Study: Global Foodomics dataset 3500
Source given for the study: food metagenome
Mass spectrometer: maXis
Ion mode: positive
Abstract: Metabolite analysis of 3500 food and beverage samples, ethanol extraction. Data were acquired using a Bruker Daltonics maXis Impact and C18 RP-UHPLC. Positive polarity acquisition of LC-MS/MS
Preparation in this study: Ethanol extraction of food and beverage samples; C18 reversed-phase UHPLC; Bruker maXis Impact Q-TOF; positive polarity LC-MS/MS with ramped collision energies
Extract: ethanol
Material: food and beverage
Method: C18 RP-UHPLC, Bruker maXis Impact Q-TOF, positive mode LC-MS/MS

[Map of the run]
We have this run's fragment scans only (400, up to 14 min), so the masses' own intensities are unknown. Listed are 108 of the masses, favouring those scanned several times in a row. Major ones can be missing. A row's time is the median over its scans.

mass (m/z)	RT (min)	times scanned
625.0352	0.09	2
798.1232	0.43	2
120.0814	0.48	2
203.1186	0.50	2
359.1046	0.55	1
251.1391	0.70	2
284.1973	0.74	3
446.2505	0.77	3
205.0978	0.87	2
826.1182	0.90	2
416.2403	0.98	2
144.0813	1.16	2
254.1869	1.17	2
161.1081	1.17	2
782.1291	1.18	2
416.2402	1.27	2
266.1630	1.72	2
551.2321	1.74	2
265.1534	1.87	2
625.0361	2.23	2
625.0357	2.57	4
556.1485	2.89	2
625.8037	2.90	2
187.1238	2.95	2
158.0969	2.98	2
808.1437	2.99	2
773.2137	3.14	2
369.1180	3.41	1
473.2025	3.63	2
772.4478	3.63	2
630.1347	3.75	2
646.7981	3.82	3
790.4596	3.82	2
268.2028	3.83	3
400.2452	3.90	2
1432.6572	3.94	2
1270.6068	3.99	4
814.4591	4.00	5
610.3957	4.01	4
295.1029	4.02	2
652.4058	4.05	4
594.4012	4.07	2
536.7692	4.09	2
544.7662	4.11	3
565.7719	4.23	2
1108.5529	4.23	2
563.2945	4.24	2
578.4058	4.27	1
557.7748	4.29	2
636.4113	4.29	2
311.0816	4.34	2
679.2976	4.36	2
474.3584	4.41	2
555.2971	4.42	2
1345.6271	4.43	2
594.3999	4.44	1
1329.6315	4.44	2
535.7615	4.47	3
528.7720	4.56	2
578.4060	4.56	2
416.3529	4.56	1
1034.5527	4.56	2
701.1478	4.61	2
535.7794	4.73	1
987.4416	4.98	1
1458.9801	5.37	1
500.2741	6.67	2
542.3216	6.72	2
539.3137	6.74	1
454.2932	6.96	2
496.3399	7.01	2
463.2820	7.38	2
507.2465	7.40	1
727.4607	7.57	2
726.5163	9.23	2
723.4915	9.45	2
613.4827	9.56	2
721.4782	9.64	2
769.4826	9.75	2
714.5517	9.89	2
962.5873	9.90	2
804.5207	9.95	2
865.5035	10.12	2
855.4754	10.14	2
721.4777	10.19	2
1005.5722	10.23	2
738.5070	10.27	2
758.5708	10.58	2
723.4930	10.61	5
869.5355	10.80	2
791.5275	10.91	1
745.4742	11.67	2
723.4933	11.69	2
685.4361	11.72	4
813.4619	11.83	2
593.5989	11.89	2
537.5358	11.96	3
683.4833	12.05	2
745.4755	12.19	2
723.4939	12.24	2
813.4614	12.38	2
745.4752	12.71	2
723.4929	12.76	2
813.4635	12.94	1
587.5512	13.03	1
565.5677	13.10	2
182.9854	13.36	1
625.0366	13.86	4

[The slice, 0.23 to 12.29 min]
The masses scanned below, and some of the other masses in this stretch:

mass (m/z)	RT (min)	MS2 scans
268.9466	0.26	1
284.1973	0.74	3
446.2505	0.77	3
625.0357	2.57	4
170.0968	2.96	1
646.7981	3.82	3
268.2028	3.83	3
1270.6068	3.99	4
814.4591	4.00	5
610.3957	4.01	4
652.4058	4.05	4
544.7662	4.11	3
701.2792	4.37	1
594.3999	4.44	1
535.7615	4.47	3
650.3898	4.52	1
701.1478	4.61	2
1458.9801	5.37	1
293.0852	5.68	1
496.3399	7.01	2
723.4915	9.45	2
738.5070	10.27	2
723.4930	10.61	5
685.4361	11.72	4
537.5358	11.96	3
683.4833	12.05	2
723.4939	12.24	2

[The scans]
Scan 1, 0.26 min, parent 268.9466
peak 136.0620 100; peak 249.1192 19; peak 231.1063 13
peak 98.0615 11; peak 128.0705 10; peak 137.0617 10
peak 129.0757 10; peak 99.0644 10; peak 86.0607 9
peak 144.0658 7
No confident match or formula.

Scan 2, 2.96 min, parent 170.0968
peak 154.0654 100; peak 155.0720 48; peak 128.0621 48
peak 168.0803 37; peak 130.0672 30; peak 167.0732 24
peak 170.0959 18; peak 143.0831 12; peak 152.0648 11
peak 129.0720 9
Ion formula C12H12N+; adduct and structure open. This scan alone may not settle the call.

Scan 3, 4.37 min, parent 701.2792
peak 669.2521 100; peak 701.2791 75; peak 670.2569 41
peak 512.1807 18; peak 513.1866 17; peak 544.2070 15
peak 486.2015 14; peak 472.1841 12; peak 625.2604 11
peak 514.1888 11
Likely Hv-NCC-1, COC(=O)C1C(=O)c2c([nH]c(Cc3[nH]c(C=O)c(C)c3CCO)c2C)C1c1[nH]c(CC2NC(=O)C(C(O)CO)=C2C)c(C)c1CCC(=O)O (C35H42N4O10, [M+Na]+). (p = 0.71). Likely class: Tetrapyrroles and derivatives.
Annotated peaks: m/z 472.1841 C25H27N3NaO5+; m/z 514.1888 C30H28NO7+; m/z 669.2521 C34H38N4NaO9+; m/z 701.2791 precursor
Structure candidates for C35H42N4O10 [M+Na]+, most likely first: Hv-NCC-1, COC(=O)C1C(=O)c2c([nH]c(Cc3[nH]c(C=O)c(C)c3CCO)c2C)C1c1[nH]c(CC2NC(=O)C(C(O)CO)=C2C)c(C)c1CCC(=O)O: 71%; something else: 29%

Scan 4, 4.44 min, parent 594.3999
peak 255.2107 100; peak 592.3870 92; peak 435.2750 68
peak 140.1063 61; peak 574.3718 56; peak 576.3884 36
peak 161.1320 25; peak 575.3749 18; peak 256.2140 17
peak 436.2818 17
Tentative composition C33H56NO8+.

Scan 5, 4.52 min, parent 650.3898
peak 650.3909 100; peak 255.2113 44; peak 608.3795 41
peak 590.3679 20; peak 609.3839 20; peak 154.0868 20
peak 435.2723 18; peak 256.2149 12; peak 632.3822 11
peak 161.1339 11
Tentative composition C35H56NO10+. (p = 0.74).
Annotated peaks: m/z 154.0868 C8H12NO2+; m/z 161.1339 C12H17+; m/z 255.2113 C19H27+; m/z 590.3679 C33H52NO8+; m/z 608.3795 C33H54NO9+; m/z 632.3822 C35H54NO9+; m/z 650.3909 precursor

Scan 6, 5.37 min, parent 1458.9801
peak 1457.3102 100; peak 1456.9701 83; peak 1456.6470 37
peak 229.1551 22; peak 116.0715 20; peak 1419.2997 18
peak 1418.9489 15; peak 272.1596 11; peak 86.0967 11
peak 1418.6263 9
Fragments with one fitting formula: 116.0715 C5H10NO2+, 86.0967 C5H12N+.

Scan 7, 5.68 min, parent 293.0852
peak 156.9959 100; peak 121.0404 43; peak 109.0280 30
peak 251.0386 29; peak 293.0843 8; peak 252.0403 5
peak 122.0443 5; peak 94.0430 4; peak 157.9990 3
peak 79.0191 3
Likely 4-((4-Isopropoxyphenyl)sulfonyl)phenol, CC(C)Oc1ccc(S(=O)(=O)c2ccc(O)cc2)cc1 (C15H16O4S, [M+H]+). (p = 0.90). Likely class: Benzene and substituted derivatives.
Annotated peaks: m/z 109.0280 C6H5O2+; m/z 156.9959 C6H5O3S+ (piece *S(=O)(=O)c1ccc(O)cc1); m/z 251.0386 C12H11O4S+; m/z 293.0843 precursor
Structure candidates for C15H16O4S [M+H]+, most likely first: 4-((4-Isopropoxyphenyl)sulfonyl)phenol, CC(C)Oc1ccc(S(=O)(=O)c2ccc(O)cc2)cc1: 90%; something else: 10%

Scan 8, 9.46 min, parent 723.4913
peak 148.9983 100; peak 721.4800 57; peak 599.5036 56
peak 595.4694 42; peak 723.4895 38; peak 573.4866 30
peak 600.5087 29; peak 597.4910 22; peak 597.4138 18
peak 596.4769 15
Tentative composition C39H73NaO8P+. This ion alone may not settle the call. (p = 0.65).
Annotated peaks: m/z 148.9983 C2H7NaO4P+; m/z 599.5036 C37H68NaO4+; m/z 723.4895 precursor

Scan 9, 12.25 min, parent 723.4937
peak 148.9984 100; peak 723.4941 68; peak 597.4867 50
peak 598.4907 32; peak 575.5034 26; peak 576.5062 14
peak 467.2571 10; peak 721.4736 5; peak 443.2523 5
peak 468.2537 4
Tentatively CCCCCC=CCC=CCCCCCCCC(=O)OCC(COP(=O)(O)OCC)OC(=O)CCCCCCCCCCCCCCC or a related isomer (C39H73O8P, [M+Na]+). (p = 0.53). Likely class: Glycerophospholipids.
Annotated peaks: m/z 148.9984 C2H7NaO4P+; m/z 467.2571 C23H41NaO6P+; m/z 723.4941 precursor

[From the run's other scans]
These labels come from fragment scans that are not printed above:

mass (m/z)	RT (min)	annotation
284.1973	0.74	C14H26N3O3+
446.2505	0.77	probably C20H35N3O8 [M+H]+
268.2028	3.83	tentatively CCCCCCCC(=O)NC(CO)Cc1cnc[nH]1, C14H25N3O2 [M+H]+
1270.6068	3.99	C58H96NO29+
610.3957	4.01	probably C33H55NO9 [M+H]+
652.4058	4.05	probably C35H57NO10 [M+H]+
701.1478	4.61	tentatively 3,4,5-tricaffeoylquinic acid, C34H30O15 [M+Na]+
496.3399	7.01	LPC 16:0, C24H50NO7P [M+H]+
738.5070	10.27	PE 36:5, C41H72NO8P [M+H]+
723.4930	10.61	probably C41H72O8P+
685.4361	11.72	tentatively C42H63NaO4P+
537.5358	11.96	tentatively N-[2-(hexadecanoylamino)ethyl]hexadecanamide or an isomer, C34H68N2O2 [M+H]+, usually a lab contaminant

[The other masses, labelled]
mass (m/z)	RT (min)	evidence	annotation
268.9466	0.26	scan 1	no label
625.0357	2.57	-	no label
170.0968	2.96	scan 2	probably C12H12N+
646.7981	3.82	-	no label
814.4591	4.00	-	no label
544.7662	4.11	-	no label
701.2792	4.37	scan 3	likely Hv-NCC-1, C35H42N4O10 [M+Na]+
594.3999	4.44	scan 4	tentatively C33H56NO8+
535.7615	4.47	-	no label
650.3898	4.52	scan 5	tentatively C35H56NO10+
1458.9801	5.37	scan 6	no label
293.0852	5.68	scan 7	likely 4-((4-Isopropoxyphenyl)sulfonyl)phenol, C15H16O4S [M+H]+, usually a lab contaminant
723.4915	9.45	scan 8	tentatively C39H73NaO8P+
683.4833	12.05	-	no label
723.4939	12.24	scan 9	tentatively CCCCCC=CCC=CCCCCCCCC(=O)OCC(COP(=O)(O)OCC)OC(=O)CCCCCCCCCCCCCCC or an isomer, C39H73O8P [M+Na]+